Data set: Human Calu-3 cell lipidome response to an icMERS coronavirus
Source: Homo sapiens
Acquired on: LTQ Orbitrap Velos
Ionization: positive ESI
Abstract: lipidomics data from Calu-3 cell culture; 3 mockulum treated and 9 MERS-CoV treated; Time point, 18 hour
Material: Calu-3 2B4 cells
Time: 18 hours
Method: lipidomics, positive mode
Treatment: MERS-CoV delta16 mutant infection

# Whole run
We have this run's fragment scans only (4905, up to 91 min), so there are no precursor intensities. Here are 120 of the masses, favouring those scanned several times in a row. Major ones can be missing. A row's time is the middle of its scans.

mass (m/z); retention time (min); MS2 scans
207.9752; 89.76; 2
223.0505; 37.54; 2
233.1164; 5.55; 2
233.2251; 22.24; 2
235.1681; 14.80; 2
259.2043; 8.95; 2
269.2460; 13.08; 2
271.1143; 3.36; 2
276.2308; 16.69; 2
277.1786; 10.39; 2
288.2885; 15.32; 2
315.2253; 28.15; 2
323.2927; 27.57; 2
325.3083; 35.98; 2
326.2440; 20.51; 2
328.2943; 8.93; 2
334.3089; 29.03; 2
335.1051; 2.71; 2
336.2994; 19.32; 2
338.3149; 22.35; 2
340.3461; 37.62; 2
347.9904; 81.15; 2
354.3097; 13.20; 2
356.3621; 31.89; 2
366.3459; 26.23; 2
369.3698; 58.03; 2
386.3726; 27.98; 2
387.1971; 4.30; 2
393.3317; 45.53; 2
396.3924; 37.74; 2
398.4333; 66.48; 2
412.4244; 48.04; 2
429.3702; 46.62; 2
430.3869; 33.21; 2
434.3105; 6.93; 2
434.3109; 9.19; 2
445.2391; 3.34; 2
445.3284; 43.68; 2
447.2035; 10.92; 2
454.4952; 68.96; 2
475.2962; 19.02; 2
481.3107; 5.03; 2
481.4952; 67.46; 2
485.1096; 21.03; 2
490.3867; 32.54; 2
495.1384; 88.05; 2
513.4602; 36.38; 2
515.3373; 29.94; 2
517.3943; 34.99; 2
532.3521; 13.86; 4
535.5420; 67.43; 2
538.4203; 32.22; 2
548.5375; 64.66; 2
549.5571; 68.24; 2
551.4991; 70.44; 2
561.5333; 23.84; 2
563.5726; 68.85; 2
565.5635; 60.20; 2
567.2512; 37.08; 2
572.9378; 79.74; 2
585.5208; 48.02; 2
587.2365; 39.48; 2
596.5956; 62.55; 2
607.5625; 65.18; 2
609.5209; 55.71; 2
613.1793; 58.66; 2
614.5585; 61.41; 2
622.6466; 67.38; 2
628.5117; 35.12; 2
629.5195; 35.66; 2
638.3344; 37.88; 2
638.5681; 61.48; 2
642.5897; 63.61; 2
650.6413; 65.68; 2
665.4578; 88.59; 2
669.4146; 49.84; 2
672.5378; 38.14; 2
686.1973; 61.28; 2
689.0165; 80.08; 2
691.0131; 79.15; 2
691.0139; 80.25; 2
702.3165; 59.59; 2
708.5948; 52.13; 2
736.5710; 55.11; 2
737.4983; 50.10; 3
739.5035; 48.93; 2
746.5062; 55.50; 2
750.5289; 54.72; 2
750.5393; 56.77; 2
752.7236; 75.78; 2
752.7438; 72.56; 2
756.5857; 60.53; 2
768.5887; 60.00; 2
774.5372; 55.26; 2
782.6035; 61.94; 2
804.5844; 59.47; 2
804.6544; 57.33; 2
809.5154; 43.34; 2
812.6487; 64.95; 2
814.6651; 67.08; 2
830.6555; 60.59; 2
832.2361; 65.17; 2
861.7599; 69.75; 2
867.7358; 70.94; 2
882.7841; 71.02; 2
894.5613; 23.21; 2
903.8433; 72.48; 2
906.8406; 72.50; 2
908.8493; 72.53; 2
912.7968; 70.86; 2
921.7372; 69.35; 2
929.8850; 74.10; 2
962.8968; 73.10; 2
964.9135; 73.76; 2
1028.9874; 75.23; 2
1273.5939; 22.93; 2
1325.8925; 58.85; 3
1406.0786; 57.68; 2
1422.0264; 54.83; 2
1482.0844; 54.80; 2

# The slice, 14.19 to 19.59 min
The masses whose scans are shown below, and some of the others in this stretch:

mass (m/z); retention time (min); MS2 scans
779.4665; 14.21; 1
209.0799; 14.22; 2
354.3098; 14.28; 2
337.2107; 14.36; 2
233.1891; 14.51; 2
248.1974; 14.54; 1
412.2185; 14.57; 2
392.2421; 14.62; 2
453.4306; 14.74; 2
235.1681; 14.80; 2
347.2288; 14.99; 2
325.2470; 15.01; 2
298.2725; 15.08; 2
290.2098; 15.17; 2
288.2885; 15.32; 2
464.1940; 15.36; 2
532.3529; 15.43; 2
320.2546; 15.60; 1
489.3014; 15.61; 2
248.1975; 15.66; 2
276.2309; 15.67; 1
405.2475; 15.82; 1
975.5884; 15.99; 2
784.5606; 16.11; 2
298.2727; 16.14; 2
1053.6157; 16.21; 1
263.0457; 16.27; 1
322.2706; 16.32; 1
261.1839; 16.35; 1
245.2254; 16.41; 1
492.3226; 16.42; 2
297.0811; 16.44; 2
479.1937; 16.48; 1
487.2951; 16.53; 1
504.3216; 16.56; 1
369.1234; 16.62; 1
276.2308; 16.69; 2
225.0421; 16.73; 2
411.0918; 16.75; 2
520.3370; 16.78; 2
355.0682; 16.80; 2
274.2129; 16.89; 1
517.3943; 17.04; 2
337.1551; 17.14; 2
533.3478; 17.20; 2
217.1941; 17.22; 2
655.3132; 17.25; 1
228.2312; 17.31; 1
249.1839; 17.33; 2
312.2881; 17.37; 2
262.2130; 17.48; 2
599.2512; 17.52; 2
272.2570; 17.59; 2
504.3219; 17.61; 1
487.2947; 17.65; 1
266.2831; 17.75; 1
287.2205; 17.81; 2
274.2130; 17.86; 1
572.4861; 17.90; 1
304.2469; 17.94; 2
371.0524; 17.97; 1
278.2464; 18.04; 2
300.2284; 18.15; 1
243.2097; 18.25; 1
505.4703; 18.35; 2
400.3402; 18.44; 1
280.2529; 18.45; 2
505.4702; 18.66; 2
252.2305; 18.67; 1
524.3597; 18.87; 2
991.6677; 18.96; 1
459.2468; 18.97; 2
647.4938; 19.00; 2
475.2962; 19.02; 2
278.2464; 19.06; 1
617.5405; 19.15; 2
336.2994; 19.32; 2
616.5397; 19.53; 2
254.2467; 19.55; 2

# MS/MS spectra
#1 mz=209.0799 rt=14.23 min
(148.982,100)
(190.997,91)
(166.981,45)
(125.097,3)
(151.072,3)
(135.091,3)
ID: Ion formula probably C11H13O4+. Some main peaks are unassigned, so the spectrum may be mixed.

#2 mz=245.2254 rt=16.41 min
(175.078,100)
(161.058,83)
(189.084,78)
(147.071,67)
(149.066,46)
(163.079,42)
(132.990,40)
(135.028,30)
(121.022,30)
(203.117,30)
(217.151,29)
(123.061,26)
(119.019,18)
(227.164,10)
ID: Composition C18H29+; not identified further. This scan alone may not settle the call. Some main peaks are unassigned, so the spectrum may be mixed.

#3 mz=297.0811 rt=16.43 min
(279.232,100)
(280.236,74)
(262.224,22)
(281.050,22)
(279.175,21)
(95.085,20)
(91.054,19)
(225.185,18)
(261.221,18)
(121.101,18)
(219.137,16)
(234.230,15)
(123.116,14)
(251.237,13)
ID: Low-mass fragments fit 95.085 C7H11+, 91.054 C7H7+. Possible markers: 91.054 (benzyl or tropylium). No confident formula. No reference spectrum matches.

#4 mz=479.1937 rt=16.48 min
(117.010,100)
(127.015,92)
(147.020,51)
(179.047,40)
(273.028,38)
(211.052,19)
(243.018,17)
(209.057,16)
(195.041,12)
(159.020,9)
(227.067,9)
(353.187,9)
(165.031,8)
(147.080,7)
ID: Ion C21H37O8P2+, likely [M+H]+ of C21H36O8P2; structure open. Estimated probability 0.80.
Assigned peaks: 127.015 C2H8O4P+; 147.020 C5H8O3P+; 147.080 C10H11O+; 159.020 C6H8O3P+; 165.031 C5H10O4P+; 179.047 C6H12O4P+; 195.041 C6H12O5P+; 209.057 C7H14O5P+; 211.052 C10H12O3P+; 243.018 C6H13O6P2+; 273.028 C7H15O7P2+; 353.187 C19H30O4P+
Structure candidates for C21H36O8P2 [M+H]+, most likely first: COP(=O)(OC)OCC1(CO)COP(Oc2ccc(C(C)(C)C)cc2C(C)(C)C)OC1 (in silico) 13%; not listed 87%

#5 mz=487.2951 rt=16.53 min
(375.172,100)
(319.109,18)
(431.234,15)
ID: [M+H]+ of C29H43O4P; best candidate, uncertain: CC(C)(C)c1cc2c(c(C(C)(C)C)c1)OP(=O)(O)Oc1c(cc(C(C)(C)C)cc1C(C)(C)C)C2. Estimated probability 0.54. Likely class: Organic phosphoric acids and derivatives.
Assigned peaks: 319.109 C17H20O4P+; 375.172 C21H28O4P+; 431.234 C25H36O4P+
Structure candidates for C29H43O4P [M+H]+, most likely first: CC(C)(C)c1cc2c(c(C(C)(C)C)c1)OP(=O)(O)Oc1c(cc(C(C)(C)C)cc1C(C)(C)C)C2 54%; CC(C)(C)c1ccc2c(C(C)(C)C)c1Cc1c(C(C)(C)C)ccc(c1C(C)(C)C)OP(=O)(O)O2 4%; COP1(=O)Oc2c(cc(C(C)(C)C)cc2C(C)(C)C)-c2cc(C(C)(C)C)cc(C(C)(C)C)c2O1 4%; CC(C)(C)c1cc2c(c(C(C)(C)C)c1)Cc1c(cc(C(C)(C)C)cc1C(C)(C)C)OP(=O)(O)O2 4%; not listed 34%

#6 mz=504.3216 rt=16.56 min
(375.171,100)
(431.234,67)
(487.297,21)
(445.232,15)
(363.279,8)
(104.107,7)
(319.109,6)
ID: Ion formula probably C29H47NO4P+. Estimated probability 0.59.
Assigned peaks: 319.109 C17H20O4P+; 375.171 C21H28O4P+; 431.234 C25H36O4P+; 487.297 C29H44O4P+
Structure candidates for C29H43O4P [M+NH4]+, most likely first: CC(C)(C)c1cc2c(c(C(C)(C)C)c1)OP(=O)(O)Oc1c(cc(C(C)(C)C)cc1C(C)(C)C)C2 47%; not listed 53%

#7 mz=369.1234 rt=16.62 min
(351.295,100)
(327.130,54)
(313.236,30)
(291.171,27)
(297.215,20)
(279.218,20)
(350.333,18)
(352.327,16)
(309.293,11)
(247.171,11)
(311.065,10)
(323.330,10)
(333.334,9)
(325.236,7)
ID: Ion formula probably C21H22O4P+. This scan alone may not settle the call.

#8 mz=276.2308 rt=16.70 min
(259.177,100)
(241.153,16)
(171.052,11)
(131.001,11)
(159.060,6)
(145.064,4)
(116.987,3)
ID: Composition C18H30NO+; not identified further. This scan alone may not settle the call. Some main peaks are unassigned, so the spectrum may be mixed.

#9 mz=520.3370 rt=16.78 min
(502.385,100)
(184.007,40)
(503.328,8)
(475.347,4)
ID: Ion formula probably C26H51NO7P+. Some main peaks are unassigned, so the spectrum may be mixed.

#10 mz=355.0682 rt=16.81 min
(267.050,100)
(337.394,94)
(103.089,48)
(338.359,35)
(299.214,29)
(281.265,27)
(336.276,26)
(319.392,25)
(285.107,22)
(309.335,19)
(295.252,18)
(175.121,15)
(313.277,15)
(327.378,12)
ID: Likely siloxane background ion. This scan alone may not settle the call. Estimated probability 0.93.

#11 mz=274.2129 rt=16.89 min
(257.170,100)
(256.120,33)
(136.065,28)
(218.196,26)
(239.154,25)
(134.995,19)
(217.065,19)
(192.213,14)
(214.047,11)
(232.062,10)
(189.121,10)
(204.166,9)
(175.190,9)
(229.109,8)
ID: Composition C16H29NNaO+; not identified further. This ion alone may not settle the call. Some main peaks are unassigned, so the spectrum may be mixed.

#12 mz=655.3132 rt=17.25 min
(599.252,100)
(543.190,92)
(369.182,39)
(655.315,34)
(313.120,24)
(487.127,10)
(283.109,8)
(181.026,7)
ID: Losses from the precursor: C4H8 to 599.252. Ranked ion formulas (unconfirmed): C40H44N2NaO5+, score 0.18. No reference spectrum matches.

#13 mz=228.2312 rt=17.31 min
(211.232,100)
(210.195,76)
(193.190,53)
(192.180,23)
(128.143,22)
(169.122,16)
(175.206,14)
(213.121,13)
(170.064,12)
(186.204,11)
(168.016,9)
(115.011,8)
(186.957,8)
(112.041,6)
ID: Ion formula probably C14H30NO+. This scan alone may not settle the call. Some main peaks are unassigned, so the spectrum may be mixed.

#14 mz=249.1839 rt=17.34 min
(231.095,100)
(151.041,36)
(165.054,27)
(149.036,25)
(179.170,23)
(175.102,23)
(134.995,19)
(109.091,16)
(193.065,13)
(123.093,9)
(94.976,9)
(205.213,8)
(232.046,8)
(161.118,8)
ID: Composition C16H25O2+; not identified further. This scan alone may not settle the call. Some main peaks are unassigned, so the spectrum may be mixed.

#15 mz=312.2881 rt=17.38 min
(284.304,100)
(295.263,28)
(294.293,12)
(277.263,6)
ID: Ion formula probably C19H38NO2+. Some main peaks are unassigned, so the spectrum may be mixed.

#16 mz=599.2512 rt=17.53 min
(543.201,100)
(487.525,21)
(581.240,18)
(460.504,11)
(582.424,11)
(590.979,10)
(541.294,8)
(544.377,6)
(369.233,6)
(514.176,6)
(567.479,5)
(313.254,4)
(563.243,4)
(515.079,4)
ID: Ranked ion formulas (unconfirmed): C38H35N2O5+, score 0.74. The first would be C38H34N2O5 as [M+H]+. If C38H35N2O5+: fragment formulas: 581.240 C38H33N2O4+, 369.233 C26H29N2+. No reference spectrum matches.

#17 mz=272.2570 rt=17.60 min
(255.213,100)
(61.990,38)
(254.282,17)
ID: Composition C16H34NO2+; not identified further. Some main peaks are unassigned, so the spectrum may be mixed.

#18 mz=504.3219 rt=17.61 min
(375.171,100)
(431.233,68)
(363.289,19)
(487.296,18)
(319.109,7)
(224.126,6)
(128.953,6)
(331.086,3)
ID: [M+NH4]+ of C29H43O4P; best candidate, uncertain: CC(C)(C)c1cc2c(c(C(C)(C)C)c1)OP(=O)(O)Oc1c(cc(C(C)(C)C)cc1C(C)(C)C)C2. This scan alone may not settle the call. Estimated probability 0.56.
Assigned peaks: 319.109 C17H20O4P+; 375.171 C21H28O4P+; 431.233 C25H36O4P+; 487.296 C29H44O4P+
Structure candidates for C29H43O4P [M+NH4]+, most likely first: CC(C)(C)c1cc2c(c(C(C)(C)C)c1)OP(=O)(O)Oc1c(cc(C(C)(C)C)cc1C(C)(C)C)C2 56%; not listed 44%

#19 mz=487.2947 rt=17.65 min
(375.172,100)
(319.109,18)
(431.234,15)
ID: [M+H]+ of C29H43O4P; best candidate, uncertain: CC(C)(C)c1cc2c(c(C(C)(C)C)c1)OP(=O)(O)Oc1c(cc(C(C)(C)C)cc1C(C)(C)C)C2. Estimated probability 0.52. Likely class: Organic phosphoric acids and derivatives.
Assigned peaks: 319.109 C17H20O4P+; 375.172 C21H28O4P+; 431.234 C25H36O4P+
Structure candidates for C29H43O4P [M+H]+, most likely first: CC(C)(C)c1cc2c(c(C(C)(C)C)c1)OP(=O)(O)Oc1c(cc(C(C)(C)C)cc1C(C)(C)C)C2 52%; CC(C)(C)c1ccc2c(C(C)(C)C)c1Cc1c(C(C)(C)C)ccc(c1C(C)(C)C)OP(=O)(O)O2 4%; COP1(=O)Oc2c(cc(C(C)(C)C)cc2C(C)(C)C)-c2cc(C(C)(C)C)cc(C(C)(C)C)c2O1 4%; CC(C)(C)c1cc2c(c(C(C)(C)C)c1)Cc1c(cc(C(C)(C)C)cc1C(C)(C)C)OP(=O)(O)O2 4%; not listed 36%

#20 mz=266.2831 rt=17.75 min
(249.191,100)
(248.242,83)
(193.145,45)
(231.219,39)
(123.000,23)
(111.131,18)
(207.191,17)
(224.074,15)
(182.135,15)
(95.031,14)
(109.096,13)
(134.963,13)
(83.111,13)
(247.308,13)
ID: Ion formula probably C18H36N+. This scan alone may not settle the call. Some main peaks are unassigned, so the spectrum may be mixed.

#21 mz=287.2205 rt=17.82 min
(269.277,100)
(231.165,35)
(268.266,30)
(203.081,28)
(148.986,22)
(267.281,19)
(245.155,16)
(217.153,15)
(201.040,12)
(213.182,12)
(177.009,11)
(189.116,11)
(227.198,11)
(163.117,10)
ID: Composition C16H31O4+; not identified further. This scan alone may not settle the call. Some main peaks are unassigned, so the spectrum may be mixed.

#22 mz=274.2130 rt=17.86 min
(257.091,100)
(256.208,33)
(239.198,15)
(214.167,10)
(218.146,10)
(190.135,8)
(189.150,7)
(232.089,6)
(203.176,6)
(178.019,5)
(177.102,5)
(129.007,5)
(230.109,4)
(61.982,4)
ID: Composition C16H29NNaO+; not identified further. This ion alone may not settle the call. Some main peaks are unassigned, so the spectrum may be mixed.

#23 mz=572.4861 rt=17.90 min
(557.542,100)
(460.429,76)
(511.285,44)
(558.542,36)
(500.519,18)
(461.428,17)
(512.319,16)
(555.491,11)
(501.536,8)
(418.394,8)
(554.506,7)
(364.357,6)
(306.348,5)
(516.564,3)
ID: Ion formula probably C33H66NO6+. This scan alone may not settle the call.

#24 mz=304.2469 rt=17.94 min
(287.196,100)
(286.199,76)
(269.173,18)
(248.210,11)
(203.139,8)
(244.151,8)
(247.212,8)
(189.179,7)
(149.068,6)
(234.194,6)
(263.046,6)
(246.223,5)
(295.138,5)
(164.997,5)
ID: Ion formula probably C16H34NO4+. This scan alone may not settle the call. Some main peaks are unassigned, so the spectrum may be mixed.

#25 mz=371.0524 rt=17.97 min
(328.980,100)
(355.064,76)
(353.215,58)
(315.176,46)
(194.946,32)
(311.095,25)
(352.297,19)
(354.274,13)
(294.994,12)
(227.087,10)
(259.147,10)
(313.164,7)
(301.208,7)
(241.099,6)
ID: Likely metal adduct ion. This scan alone may not settle the call. Estimated probability 0.76.

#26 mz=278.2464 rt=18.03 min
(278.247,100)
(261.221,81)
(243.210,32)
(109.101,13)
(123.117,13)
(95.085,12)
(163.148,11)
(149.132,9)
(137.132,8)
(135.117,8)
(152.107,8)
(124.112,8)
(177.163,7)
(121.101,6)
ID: Composition C18H32NO+; not identified further. Estimated probability 0.98.
Assigned peaks: 95.085 C7H11+; 109.101 C8H13+; 121.101 C9H13+; 123.117 C9H15+; 124.112 C8H14N+; 135.117 C10H15+; 137.132 C10H17+; 149.132 C11H17+; 152.107 C9H14NO+; 163.148 C12H19+; 177.163 C13H21+; 243.210 C18H27+; 261.221 C18H29O+; 278.247 C18H32NO+ (precursor)

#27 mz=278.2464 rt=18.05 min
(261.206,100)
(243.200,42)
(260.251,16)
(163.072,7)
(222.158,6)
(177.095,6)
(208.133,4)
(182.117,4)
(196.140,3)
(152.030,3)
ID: Composition C18H32NO+; not identified further. This scan alone may not settle the call.

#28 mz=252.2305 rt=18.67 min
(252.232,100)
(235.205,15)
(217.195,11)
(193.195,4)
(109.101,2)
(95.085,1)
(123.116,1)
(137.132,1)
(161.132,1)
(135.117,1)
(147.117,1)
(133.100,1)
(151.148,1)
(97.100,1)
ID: Composition C16H30NO+; not identified further. Estimated probability 0.98.
Assigned peaks: 95.085 C7H11+; 97.100 C7H13+; 109.101 C8H13+; 123.116 C9H15+; 133.100 C10H13+; 135.117 C10H15+; 137.132 C10H17+; 151.148 C11H19+; 193.195 C14H25+; 217.195 C16H25+; 235.205 C16H27O+; 252.232 C16H30NO+ (precursor)

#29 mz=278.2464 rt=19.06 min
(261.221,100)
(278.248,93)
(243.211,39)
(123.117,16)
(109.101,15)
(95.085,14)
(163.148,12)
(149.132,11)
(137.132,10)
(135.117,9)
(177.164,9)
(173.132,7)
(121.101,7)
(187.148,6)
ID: Composition C18H32NO+; not identified further. Estimated probability 0.98.
Assigned peaks: 95.085 C7H11+; 109.101 C8H13+; 121.101 C9H13+; 123.117 C9H15+; 135.117 C10H15+; 137.132 C10H17+; 149.132 C11H17+; 163.148 C12H19+; 177.164 C13H21+; 243.211 C18H27+; 261.221 C18H29O+; 278.248 C18H32NO+ (precursor)

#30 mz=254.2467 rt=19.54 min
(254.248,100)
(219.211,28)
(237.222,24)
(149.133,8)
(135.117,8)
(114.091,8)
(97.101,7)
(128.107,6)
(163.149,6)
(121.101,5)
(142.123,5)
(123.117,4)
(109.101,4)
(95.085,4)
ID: Composition C16H32NO+; not identified further. Estimated probability 1.00. Likely class: Fatty Acyls.
Assigned peaks: 95.085 C7H11+; 97.101 C7H13+; 109.101 C8H13+; 114.091 C6H12NO+; 121.101 C9H13+; 123.117 C9H15+; 128.107 C7H14NO+; 135.117 C10H15+; 142.123 C8H16NO+; 219.211 C16H27+; 237.222 C16H29O+; 254.248 C16H32NO+ (precursor)

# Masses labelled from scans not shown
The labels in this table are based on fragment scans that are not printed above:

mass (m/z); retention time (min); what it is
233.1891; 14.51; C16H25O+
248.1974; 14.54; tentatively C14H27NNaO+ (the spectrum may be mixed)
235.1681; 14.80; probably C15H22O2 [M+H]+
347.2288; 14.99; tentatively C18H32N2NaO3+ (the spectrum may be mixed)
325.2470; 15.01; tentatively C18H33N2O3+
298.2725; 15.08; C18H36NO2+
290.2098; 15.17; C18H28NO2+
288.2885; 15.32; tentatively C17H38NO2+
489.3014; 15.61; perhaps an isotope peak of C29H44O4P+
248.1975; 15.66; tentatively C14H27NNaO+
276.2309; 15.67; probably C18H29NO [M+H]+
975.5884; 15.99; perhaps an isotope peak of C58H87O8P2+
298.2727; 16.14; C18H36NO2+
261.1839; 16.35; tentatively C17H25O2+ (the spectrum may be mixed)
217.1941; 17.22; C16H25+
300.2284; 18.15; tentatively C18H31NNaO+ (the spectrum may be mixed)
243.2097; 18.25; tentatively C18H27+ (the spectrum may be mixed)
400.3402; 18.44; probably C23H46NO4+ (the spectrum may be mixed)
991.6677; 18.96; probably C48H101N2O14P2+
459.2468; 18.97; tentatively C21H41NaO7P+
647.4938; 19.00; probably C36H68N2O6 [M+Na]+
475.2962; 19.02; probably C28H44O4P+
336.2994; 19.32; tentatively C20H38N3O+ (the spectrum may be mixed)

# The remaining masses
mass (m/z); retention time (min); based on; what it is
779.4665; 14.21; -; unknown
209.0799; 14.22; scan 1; tentatively C11H13O4+ (the spectrum may be mixed)
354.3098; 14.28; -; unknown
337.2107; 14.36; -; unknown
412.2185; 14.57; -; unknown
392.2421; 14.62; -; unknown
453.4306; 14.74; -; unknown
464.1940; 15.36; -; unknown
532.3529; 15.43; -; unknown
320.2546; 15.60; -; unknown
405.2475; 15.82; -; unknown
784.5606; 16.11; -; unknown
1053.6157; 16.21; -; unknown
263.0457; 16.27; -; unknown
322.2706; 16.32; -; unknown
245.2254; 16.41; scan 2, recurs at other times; probably C18H29+ (the spectrum may be mixed) (perhaps background, or a peak's tail)
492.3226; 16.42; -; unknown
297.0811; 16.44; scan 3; unknown
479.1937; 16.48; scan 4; probably C21H36O8P2 [M+H]+
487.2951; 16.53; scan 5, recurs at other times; tentatively CC(C)(C)c1cc2c(c(C(C)(C)C)c1)OP(=O)(O)Oc1c(cc(C(C)(C)C)cc1C(C)(C)C)C2, C29H43O4P [M+H]+, usually a lab contaminant (perhaps background, or a peak's tail)
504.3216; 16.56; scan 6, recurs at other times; tentatively C29H47NO4P+ (perhaps background, or a peak's tail)
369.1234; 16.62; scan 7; tentatively C21H22O4P+
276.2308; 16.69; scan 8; probably C18H30NO+ (the spectrum may be mixed)
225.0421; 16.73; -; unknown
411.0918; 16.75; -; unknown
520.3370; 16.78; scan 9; tentatively C26H51NO7P+ (the spectrum may be mixed)
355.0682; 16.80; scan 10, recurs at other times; probably a siloxane background ion (perhaps background, or a peak's tail)
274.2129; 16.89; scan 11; probably C16H29NNaO+ (the spectrum may be mixed)
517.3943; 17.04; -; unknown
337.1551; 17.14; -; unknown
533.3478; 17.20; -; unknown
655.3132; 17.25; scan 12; unknown
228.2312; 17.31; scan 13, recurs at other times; tentatively C14H30NO+ (the spectrum may be mixed) (perhaps background, or a peak's tail)
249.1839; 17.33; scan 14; probably C16H25O2+ (the spectrum may be mixed)
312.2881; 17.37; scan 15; tentatively C19H38NO2+ (the spectrum may be mixed)
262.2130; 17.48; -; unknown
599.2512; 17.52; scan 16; unknown
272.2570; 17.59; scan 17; probably C16H34NO2+ (the spectrum may be mixed)
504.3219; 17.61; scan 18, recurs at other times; tentatively CC(C)(C)c1cc2c(c(C(C)(C)C)c1)OP(=O)(O)Oc1c(cc(C(C)(C)C)cc1C(C)(C)C)C2, C29H43O4P [M+NH4]+, usually a lab contaminant (perhaps background, or a peak's tail)
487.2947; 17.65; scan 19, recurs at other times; tentatively CC(C)(C)c1cc2c(c(C(C)(C)C)c1)OP(=O)(O)Oc1c(cc(C(C)(C)C)cc1C(C)(C)C)C2, C29H43O4P [M+H]+, usually a lab contaminant (perhaps background, or a peak's tail)
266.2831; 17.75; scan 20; tentatively C18H36N+ (the spectrum may be mixed)
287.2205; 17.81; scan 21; probably C16H31O4+ (the spectrum may be mixed)
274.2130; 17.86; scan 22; probably C16H29NNaO+ (the spectrum may be mixed)
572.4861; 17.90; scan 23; tentatively C33H66NO6+
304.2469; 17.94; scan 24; tentatively C16H34NO4+ (the spectrum may be mixed)
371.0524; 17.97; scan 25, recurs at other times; probably a metal adduct ion (perhaps background, or a peak's tail)
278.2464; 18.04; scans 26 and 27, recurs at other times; C18H32NO+ (perhaps background, or a peak's tail)
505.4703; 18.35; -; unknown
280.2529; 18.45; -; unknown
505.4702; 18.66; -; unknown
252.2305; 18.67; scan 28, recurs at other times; C16H30NO+ (perhaps background, or a peak's tail)
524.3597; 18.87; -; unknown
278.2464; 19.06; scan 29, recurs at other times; C18H32NO+ (perhaps background, or a peak's tail)
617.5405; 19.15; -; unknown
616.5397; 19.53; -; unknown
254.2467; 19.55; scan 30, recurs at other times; C16H32NO+ (perhaps background, or a peak's tail)